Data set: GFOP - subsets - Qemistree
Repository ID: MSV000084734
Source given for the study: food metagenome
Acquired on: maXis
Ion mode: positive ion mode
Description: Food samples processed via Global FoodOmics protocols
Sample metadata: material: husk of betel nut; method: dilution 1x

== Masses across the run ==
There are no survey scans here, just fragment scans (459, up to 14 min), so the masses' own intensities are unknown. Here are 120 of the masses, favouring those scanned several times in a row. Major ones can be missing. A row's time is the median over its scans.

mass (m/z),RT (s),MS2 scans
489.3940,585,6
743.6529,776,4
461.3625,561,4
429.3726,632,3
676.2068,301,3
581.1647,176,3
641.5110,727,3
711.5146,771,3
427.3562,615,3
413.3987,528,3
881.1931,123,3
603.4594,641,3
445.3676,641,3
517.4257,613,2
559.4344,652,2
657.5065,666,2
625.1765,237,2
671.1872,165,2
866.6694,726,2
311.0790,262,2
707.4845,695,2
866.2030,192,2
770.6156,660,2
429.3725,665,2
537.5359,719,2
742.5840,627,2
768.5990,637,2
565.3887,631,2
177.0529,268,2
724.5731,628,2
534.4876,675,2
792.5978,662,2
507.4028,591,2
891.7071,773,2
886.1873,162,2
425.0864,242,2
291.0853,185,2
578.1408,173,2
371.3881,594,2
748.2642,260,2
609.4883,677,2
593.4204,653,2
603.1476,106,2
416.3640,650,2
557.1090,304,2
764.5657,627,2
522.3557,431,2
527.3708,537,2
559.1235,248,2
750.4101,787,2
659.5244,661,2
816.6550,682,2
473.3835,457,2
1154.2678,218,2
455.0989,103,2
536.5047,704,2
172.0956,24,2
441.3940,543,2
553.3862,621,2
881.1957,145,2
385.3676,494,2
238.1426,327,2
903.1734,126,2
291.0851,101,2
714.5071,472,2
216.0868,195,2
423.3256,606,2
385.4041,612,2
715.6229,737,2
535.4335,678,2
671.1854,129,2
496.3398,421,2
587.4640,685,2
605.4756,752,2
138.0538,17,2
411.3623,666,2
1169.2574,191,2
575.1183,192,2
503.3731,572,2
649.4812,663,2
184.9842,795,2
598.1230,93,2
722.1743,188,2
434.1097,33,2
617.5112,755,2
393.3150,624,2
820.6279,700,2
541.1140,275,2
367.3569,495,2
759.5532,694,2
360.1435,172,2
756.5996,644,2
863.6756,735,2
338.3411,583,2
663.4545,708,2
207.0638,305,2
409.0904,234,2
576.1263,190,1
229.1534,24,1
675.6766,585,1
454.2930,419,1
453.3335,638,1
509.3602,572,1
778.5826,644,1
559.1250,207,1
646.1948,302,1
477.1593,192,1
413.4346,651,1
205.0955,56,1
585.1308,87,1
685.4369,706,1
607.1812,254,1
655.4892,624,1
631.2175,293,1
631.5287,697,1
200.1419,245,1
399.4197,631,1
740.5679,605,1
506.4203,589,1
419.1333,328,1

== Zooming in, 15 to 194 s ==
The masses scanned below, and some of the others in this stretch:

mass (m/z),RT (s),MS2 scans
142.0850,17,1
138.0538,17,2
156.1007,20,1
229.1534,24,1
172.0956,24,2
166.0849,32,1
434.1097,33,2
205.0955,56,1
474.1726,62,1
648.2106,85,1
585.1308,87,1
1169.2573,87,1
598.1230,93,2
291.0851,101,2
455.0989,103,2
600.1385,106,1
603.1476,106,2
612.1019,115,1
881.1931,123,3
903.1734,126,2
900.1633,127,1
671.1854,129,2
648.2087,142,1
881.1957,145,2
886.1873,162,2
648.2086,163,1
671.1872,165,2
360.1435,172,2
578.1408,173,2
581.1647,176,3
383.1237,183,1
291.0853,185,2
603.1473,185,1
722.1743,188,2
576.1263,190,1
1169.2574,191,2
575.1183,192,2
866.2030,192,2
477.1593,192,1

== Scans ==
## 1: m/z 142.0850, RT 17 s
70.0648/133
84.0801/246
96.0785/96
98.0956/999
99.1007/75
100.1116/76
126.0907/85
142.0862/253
C7H12NO2+; most likely C7H11NO2 as [M+H]+. No structure assigned. Estimated probability 0.87.
Peak assignments: 70.0648 = C4H8N+ loss of C3H4O2; 84.0801 = C5H10N+ loss of C2H2O2; 96.0785 = C6H10N+ loss of CH2O2; 98.0956 = C6H12N+ loss of CO2; 142.0862 = precursor

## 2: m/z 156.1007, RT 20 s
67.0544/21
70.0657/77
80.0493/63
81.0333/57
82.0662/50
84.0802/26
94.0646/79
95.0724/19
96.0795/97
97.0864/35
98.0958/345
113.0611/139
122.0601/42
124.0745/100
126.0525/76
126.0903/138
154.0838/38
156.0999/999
Tentatively Arecoline, COC(=O)C1=CCCN(C)C1 (C8H13NO2, [M+H]+). Estimated probability 0.68.
Peak assignments: 67.0544 = C5H7+ loss of C3H7NO2; 70.0657 = C4H8N+ loss of C4H6O2; 80.0493 = C5H6N+ loss of C3H8O2; 81.0333 = C5H5O+ loss of C3H9NO; 82.0662 = C5H8N+ loss of C3H6O2; 84.0802 = C5H10N+ loss of C3H4O2; 94.0646 = C6H8N+ loss of C2H6O2; 96.0795 = C6H10N+ loss of C2H4O2; 98.0958 = C6H12N+ loss of C2H2O2; 122.0601 = C7H8NO+; 124.0745 = C7H10NO+ loss of CH4O; 126.0525 = C6H8NO2+ loss of C2H6; 126.0903 = C7H12NO+ loss of CH2O; 156.0999 = precursor
Chance of each structure for C8H13NO2 [M+H]+: Arecoline, COC(=O)C1=CCCN(C)C1 (0.68); methyl 1-methyl-3,6-dihydro-2H-pyridine-4-carboxylate, COC(=O)C1=CCN(C)CC1 (0.03); 7-methyl-2-oxa-7-azaspiro[4.4]nonan-1-one, CN1CCC2(CCOC2=O)C1 (0.03); methyl 1,5-dimethyl-2,5-dihydropyrrole-3-carboxylate, COC(=O)C1=CC(C)N(C)C1 (0.03); none of these (0.23)

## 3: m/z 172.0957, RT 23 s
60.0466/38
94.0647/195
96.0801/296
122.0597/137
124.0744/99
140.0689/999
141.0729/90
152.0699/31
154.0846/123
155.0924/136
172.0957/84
The ion is C8H14NO3+. Estimated probability 0.99.
Peak assignments: 94.0647 = C6H8N+ loss of C2H6O3; 96.0801 = C6H10N+ loss of C2H4O3; 122.0597 = C7H8NO+; 124.0744 = C7H10NO+ loss of CH4O2; 140.0689 = C7H10NO2+ loss of CH4O; 154.0846 = C8H12NO2+ loss of H2O; 172.0957 = precursor

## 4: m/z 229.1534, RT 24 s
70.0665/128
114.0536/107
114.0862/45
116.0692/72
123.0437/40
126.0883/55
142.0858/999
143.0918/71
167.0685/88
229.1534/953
Tentatively Tmap, CC(C(=O)N1CCCC1C(=O)[O-])[N+](C)(C)C (C11H21N2O3, [M]+). Estimated probability 0.66.
Peak assignments: 70.0665 = C4H8N+ loss of C7H13NO3; 114.0536 = C5H8NO2+ loss of C6H13NO; 116.0692 = C5H10NO2+ loss of C6H11NO; 123.0437 = C7H7O2+; 142.0858 = C7H12NO2+ loss of C4H9NO; 229.1534 = precursor
Chance of each structure: Tmap, CC(C(=O)N1CCCC1C(=O)[O-])[N+](C)(C)C as [M]+ (0.66); C[N+](C)(C)CCC(=O)N1CCCC1C(=O)O as [M]+ (in silico) (0.03); none of these (0.31)

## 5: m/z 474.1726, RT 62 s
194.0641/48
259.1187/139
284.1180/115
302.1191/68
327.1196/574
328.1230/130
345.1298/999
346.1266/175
[M+H]+ of C20H23N7O7, probably Folinic acid, Nc1nc(=O)c2c([nH]1)NCC(CNc1ccc(C(=O)NC(CCC(=O)O)C(=O)O)cc1)N2C=O. Estimated probability 0.75. Class: Carboxylic acids and derivatives.
Chance of each structure for C20H23N7O7 [M+H]+: Folinic acid, Nc1nc(=O)c2c([nH]1)NCC(CNc1ccc(C(=O)NC(CCC(=O)O)C(=O)O)cc1)N2C=O (0.75); CN1C(=O)c2nc(N)nc(=O)n2CC1CNc1ccc(C(=O)NC(CCC(=O)O)C(=O)O)cc1 (0.05); 10-Formyltetrahydrofolate, Nc1nc2c(c(=O)[nH]1)NC(CN(C=O)c1ccc(C(=O)NC(CCC(=O)O)C(=O)O)cc1)CN2 (0.03); none of these (0.17)

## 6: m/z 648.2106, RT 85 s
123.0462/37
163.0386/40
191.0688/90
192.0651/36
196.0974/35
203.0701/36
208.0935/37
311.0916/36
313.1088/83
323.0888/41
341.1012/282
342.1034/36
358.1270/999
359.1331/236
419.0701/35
C34H34NO12+; most likely C34H33NO12 as [M+H]+. No structure assigned. Estimated probability 0.70.
Peak assignments: 191.0688 = C11H11O3+; 313.1088 = C11H21O10+; 323.0888 = C19H15O5+; 341.1012 = C19H17O6+; 358.1270 = C19H20NO6+

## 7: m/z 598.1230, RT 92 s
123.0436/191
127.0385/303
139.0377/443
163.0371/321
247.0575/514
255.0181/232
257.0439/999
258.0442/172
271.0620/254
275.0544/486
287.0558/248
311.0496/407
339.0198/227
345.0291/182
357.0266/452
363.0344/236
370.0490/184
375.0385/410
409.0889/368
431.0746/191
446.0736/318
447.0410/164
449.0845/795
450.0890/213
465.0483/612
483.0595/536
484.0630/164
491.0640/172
Formula candidates: C28H24NO14+ 0.11. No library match.

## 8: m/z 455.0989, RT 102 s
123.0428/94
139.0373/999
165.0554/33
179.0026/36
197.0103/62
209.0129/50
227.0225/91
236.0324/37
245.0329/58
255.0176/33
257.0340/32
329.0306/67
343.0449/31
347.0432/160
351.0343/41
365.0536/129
No formula scored well. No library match.

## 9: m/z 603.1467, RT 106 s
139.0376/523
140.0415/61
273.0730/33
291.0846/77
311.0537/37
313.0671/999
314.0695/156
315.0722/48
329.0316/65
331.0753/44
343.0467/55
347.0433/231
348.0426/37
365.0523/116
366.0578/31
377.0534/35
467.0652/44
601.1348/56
The ion is C30H28NaO12+. Estimated probability 0.98. Class: Flavonoids.
Peak assignments: 139.0376 = C7H7O3+; 467.0652 = C25H16NaO8+ loss of C5H12O4

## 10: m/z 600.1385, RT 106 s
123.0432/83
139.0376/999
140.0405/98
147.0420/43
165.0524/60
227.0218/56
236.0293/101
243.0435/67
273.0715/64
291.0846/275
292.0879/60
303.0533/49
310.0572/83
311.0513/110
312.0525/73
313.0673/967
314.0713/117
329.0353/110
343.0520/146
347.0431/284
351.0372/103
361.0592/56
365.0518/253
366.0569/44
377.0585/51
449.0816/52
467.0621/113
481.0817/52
Formula candidates: C21H30NO19+ 0.48. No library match.

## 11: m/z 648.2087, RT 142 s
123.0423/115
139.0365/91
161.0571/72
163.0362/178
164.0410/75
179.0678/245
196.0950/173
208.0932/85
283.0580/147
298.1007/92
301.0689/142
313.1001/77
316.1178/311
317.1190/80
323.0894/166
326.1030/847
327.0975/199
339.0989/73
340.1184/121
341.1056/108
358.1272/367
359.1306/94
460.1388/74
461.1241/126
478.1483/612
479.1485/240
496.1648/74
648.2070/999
C34H34NO12+; most likely C34H33NO12 as [M+H]+. No structure assigned. Estimated probability 0.90.
Peak assignments: 123.0423 = C7H7O2+; 139.0365 = C7H7O3+; 161.0571 = C10H9O2+; 163.0362 = C9H7O3+; 179.0678 = C10H11O3+; 196.0950 = C10H14NO3+; 283.0580 = C16H11O5+; 301.0689 = C16H13O6+; 313.1001 = C25H13+; 316.1178 = C17H18NO5+; 323.0894 = C19H15O5+; 327.0975 = C22H15O3+; 339.0989 = C23H15O3+; 341.1056 = C12H21O11+; 358.1272 = C19H20NO6+; 461.1241 = C26H21O8+ loss of C8H13NO4; 478.1483 = C26H24NO8+ loss of C8H10O4; 648.2070 = precursor

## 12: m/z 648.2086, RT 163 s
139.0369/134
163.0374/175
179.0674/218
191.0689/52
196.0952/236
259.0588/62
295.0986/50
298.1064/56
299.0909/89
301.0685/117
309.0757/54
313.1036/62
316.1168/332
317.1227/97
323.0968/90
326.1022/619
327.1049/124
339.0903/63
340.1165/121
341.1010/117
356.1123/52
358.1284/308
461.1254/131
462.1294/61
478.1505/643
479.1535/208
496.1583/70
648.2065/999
C34H34NO12+; most likely C34H33NO12 as [M+H]+. No structure assigned. Estimated probability 0.90.
Peak assignments: 139.0369 = C7H7O3+; 163.0374 = C9H7O3+; 179.0674 = C10H11O3+; 191.0689 = C11H11O3+; 196.0952 = C10H14NO3+; 259.0588 = C14H11O5+; 295.0986 = C11H19O9+; 298.1064 = C17H16NO4+; 299.0909 = C17H15O5+; 301.0685 = C16H13O6+; 309.0757 = C18H13O5+; 313.1036 = C18H17O5+; 316.1168 = C17H18NO5+; 323.0968 = C12H19O10+; 339.0903 = C12H19O11+; 340.1165 = C19H18NO5+; 341.1010 = C19H17O6+; 478.1505 = C26H24NO8+ loss of C8H10O4; 496.1583 = C26H26NO9+ loss of C8H8O3; 648.2065 = precursor

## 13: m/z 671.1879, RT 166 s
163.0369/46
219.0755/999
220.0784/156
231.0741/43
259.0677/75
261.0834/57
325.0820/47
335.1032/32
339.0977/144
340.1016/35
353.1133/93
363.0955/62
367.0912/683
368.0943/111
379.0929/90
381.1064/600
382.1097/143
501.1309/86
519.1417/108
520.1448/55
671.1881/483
Formula candidates: C23H35N4O19+ 0.09. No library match.

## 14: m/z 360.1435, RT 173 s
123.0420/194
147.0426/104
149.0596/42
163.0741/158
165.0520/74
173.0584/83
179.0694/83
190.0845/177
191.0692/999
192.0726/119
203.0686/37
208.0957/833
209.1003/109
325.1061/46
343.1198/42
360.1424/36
C19H22NO6+; most likely C19H21NO6 as [M+H]+. No structure assigned. Estimated probability 0.97. Class: Flavonoids.
Peak assignments: 123.0420 = C7H7O2+; 147.0426 = C9H7O2+; 149.0596 = C9H9O2+; 163.0741 = C10H11O2+ loss of C9H11NO4; 165.0520 = C9H9O3+ loss of C10H13NO3; 173.0584 = C11H9O2+ loss of C8H13NO4; 179.0694 = C10H11O3+ loss of C9H11NO3; 190.0845 = C11H12NO2+ loss of C8H10O4; 191.0692 = C11H11O3+ loss of C8H11NO3; 208.0957 = C11H14NO3+ loss of C8H8O3; 325.1061 = C19H17O5+ loss of H2O + NH3; 360.1424 = precursor
Chance of each structure for C19H21NO6 [M+H]+: Oc1ccc(C2Oc3cc(O)c(C4CCCN4)c(O)c3CC2O)cc1O (in silico) (0.12); Oc1ccc(C2Oc3c(c(O)cc(O)c3C3CCCN3)CC2O)cc1O (in silico) (0.03); none of these (0.85)

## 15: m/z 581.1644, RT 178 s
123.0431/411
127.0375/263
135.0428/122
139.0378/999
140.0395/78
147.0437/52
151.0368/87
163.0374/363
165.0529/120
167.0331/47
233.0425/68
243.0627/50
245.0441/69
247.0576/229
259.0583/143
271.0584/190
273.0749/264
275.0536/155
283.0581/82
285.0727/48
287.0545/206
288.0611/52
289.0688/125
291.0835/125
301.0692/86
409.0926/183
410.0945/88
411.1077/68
C30H29O12+; most likely C30H28O12 as [M+H]+. No structure assigned. Estimated probability 0.98.
Peak assignments: 123.0431 = C7H7O2+; 127.0375 = C6H7O3+; 135.0428 = C8H7O2+; 139.0378 = C7H7O3+; 147.0437 = C9H7O2+; 151.0368 = C8H7O3+; 163.0374 = C9H7O3+; 165.0529 = C9H9O3+; 167.0331 = C8H7O4+; 233.0425 = C12H9O5+; 243.0627 = C14H11O4+; 245.0441 = C13H9O5+; 247.0576 = C13H11O5+; 259.0583 = C14H11O5+; 271.0584 = C15H11O5+; 273.0749 = C15H13O5+; 275.0536 = C14H11O6+; 283.0581 = C16H11O5+; 285.0727 = C16H13O5+; 287.0545 = C15H11O6+; 289.0688 = C15H13O6+; 291.0835 = C15H15O6+; 301.0692 = C16H13O6+; 409.0926 = C22H17O8+ loss of C8H12O4; 411.1077 = C22H19O8+ loss of C8H10O4
Chance of each structure for C30H28O12 [M+H]+: Gambiriin A1, Oc1cc(O)c(CC(O)C(c2ccc(O)c(O)c2)c2c(O)cc(O)c3c2OC(c2ccc(O)c(O)c2)C(O)C3)c(O)c1 (0.16); OC1=C(O)CC(C2Oc3c(c(O)cc4c3C3c5c(O)cc(O)cc5OC(C5C=CC(O)=C(O)C5)(O4)C3O)CC2O)C=C1 (0.05); Gambiriin A3, Oc1cc(O)c(CC(O)C(c2ccc(O)c(O)c2)c2c(O)cc3c(c2O)CC(O)C(c2ccc(O)c(O)c2)O3)c(O)c1 (0.04); none of these (0.75)

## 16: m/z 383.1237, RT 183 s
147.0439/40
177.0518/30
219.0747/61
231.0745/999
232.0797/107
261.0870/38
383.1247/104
Formula candidates: C20H19N2O6+ 0.46. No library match.

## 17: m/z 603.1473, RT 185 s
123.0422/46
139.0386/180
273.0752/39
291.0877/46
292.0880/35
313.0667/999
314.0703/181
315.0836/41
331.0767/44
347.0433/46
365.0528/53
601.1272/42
The ion is C30H28NaO12+. Estimated probability 0.98. Class: Flavonoids.
Peak assignments: 139.0386 = C7H7O3+

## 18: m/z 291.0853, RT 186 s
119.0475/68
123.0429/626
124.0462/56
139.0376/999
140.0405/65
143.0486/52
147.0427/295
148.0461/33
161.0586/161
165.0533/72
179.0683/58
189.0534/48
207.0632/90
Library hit: epicatechin; C15H14O6; [M+H]+; Oc1cc(O)c2c(c1)OC(c1ccc(O)c(O)c1)C(O)C2. Alternative with the same formula: 3`,4,4`,5,7-Pentahydroxyflavan (Oc1cc(O)c2c(c1)OC(c1ccc(O)c(O)c1)CC2O). Class: Phenylpropanoids and polyketides / Flavonoids.
Peak assignments: 119.0475 = C8H7O+ loss of C7H8O5; 123.0429 = C7H7O2+ loss of C8H8O4; 139.0376 = C7H7O3+ loss of C8H8O3; 143.0486 = C10H7O+ loss of C5H8O5; 147.0427 = C9H7O2+ loss of C6H8O4; 161.0586 = C10H9O2+ loss of C5H6O4; 165.0533 = C9H9O3+ loss of C6H6O3; 179.0683 = C10H11O3+ loss of C5H4O3; 189.0534 = C11H9O3+ loss of C4H6O3; 207.0632 = C11H11O4+ loss of C4H4O2

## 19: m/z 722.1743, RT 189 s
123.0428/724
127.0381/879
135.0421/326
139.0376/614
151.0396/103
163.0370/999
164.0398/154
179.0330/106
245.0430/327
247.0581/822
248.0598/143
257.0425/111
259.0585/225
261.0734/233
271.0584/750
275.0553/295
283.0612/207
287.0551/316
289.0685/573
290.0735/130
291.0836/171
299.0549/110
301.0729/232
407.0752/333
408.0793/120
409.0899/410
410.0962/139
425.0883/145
Formula candidates: C35H32NO16+ 0.15. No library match.

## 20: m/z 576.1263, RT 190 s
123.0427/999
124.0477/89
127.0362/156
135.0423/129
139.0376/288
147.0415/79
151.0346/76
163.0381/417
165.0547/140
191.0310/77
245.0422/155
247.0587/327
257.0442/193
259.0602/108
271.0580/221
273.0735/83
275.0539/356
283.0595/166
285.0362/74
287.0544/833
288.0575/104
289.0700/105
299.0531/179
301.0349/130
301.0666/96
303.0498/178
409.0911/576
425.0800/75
Tentative composition C30H23O12+. What was isolated is the M+1 isotope of that ion. Estimated probability 0.61.

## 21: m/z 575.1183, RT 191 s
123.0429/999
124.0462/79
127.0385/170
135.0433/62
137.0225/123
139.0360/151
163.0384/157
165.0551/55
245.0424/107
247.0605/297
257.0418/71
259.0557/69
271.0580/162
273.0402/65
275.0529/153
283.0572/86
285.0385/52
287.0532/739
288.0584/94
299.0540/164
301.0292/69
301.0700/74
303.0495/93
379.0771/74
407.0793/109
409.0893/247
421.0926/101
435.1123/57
C30H23O12+; most likely C30H22O12 as [M+H]+. No structure assigned. Estimated probability 0.95.
Peak assignments: 123.0429 = C7H7O2+; 127.0385 = C6H7O3+; 135.0433 = C8H7O2+; 137.0225 = C7H5O3+; 163.0384 = C9H7O3+; 165.0551 = C9H9O3+; 245.0424 = C13H9O5+; 247.0605 = C13H11O5+; 257.0418 = C14H9O5+; 259.0557 = C14H11O5+; 271.0580 = C15H11O5+; 275.0529 = C14H11O6+; 283.0572 = C16H11O5+; 285.0385 = C15H9O6+; 287.0532 = C15H11O6+; 299.0540 = C16H11O6+; 301.0700 = C16H13O6+; 303.0495 = C15H11O7+; 379.0771 = C21H15O7+ loss of C9H8O5; 409.0893 = C22H17O8+ loss of C8H6O4; 421.0926 = C23H17O8+ loss of C7H6O4
Chance of each structure for C30H22O12 [M+H]+: O=C1Cc2c(O)cc3c(c2OC1c1ccc(O)c(O)c1)C1c2c(O)cc(O)cc2OC(c2ccc(O)c(O)c2)(O3)C1O (in silico) (0.13); O=C1Cc2c(O)cc(O)c(C3C(=O)C(c4ccc(O)c(O)c4)Oc4cc(O)cc(O)c43)c2OC1c1ccc(O)c(O)c1 (0.07); O=C1C(c2ccc(O)c(O)c2)Oc2cc(O)cc(O)c2C1C1C(=O)C(c2ccc(O)c(O)c2)Oc2cc(O)cc(O)c21 (0.06); none of these (0.74)

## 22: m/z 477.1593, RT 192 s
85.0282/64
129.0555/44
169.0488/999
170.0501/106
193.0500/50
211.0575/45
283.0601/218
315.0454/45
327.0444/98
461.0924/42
C20H29O13+; most likely C20H28O13 as [M+H]+. No structure assigned. Estimated probability 0.89. Class: Organooxygen compounds.
Peak assignments: 85.0282 = C4H5O2+; 129.0555 = C6H9O3+; 169.0488 = C8H9O4+; 193.0500 = C10H9O4+; 211.0575 = C10H11O5+
Chance of each structure for C20H28O13 [M+H]+: CC(=O)c1c(O)cc(OC2OC(CO)C(O)C(O)C2OC2OC(C)C(O)C(O)C2O)cc1O (0.11); CC(=O)c1c(O)cc(OC2OC(COC3OC(C)C(O)C(O)C3O)C(O)C(O)C2O)cc1O (in silico) (0.09); none of these (0.80)

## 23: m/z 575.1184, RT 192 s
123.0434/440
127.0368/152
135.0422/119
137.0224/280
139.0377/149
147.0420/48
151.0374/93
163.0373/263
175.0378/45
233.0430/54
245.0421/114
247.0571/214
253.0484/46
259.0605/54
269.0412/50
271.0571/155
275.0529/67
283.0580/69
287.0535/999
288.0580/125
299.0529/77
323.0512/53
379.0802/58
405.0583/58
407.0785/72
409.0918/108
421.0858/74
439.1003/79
C30H23O12+; most likely C30H22O12 as [M+H]+. No structure assigned. Estimated probability 0.94.
Peak assignments: 123.0434 = C7H7O2+; 127.0368 = C6H7O3+; 135.0422 = C8H7O2+; 137.0224 = C7H5O3+; 139.0377 = C7H7O3+; 147.0420 = C9H7O2+; 151.0374 = C8H7O3+; 163.0373 = C9H7O3+; 175.0378 = C10H7O3+; 233.0430 = C12H9O5+; 245.0421 = C13H9O5+; 247.0571 = C13H11O5+; 253.0484 = C15H9O4+; 259.0605 = C14H11O5+; 269.0412 = C15H9O5+; 271.0571 = C15H11O5+; 275.0529 = C14H11O6+; 283.0580 = C16H11O5+; 287.0535 = C15H11O6+; 299.0529 = C16H11O6+; 323.0512 = C18H11O6+; 405.0583 = C22H13O8+ loss of C8H10O4; 409.0918 = C22H17O8+ loss of C8H6O4; 421.0858 = C23H17O8+ loss of C7H6O4; 439.1003 = C23H19O9+ loss of C7H4O3
Chance of each structure for C30H22O12 [M+H]+: O=C1Cc2c(O)cc3c(c2OC1c1ccc(O)c(O)c1)C1c2c(O)cc(O)cc2OC(c2ccc(O)c(O)c2)(O3)C1O (in silico) (0.13); O=C1Cc2c(O)cc(O)c(C3C(=O)C(c4ccc(O)c(O)c4)Oc4cc(O)cc(O)c43)c2OC1c1ccc(O)c(O)c1 (0.07); O=C1C(c2ccc(O)c(O)c2)Oc2cc(O)cc(O)c2C1C1C(=O)C(c2ccc(O)c(O)c2)Oc2cc(O)cc(O)c21 (0.06); none of these (0.74)

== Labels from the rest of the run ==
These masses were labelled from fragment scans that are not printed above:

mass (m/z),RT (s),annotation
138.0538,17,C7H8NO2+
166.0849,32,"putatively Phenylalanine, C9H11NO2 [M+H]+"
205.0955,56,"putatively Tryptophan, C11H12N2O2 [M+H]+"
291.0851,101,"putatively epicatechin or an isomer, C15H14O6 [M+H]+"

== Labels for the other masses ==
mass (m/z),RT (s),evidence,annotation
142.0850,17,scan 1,probably C7H11NO2 [M+H]+
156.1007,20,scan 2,"tentatively Arecoline, C8H13NO2 [M+H]+"
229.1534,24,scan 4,"tentatively Tmap, C11H21N2O3 [M]+"
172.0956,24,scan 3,C8H14NO3+
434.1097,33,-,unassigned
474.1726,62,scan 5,"likely Folinic acid, C20H23N7O7 [M+H]+"
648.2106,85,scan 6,probably C34H33NO12 [M+H]+
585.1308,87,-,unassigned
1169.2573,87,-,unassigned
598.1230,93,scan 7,unassigned
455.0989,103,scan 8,unassigned
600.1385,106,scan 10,unassigned
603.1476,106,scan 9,C30H28NaO12+
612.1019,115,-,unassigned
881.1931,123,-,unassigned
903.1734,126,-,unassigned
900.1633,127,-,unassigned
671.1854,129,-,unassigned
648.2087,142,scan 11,probably C34H33NO12 [M+H]+
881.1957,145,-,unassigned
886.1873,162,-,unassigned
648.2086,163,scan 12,probably C34H33NO12 [M+H]+
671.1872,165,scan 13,unassigned
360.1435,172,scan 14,probably C19H21NO6 [M+H]+
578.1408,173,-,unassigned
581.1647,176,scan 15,probably C30H28O12 [M+H]+
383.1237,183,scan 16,unassigned
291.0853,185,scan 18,"putatively epicatechin or an isomer, C15H14O6 [M+H]+"
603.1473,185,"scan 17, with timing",probably [2M+Na]+ of the molecule that gives 291.0853 (putatively epicatechin or an isomer)
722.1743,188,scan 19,unassigned
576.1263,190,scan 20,perhaps an isotope peak of C30H23O12+
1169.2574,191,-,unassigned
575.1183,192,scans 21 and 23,probably C30H22O12 [M+H]+
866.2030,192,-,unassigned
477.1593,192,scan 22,probably C20H28O13 [M+H]+

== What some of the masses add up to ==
- At 185 s, 2 masses probably come from one molecule, putatively epicatechin or an isomer (C15H14O6): 291.0853 [M+H]+ and 603.1473 [2M+Na]+.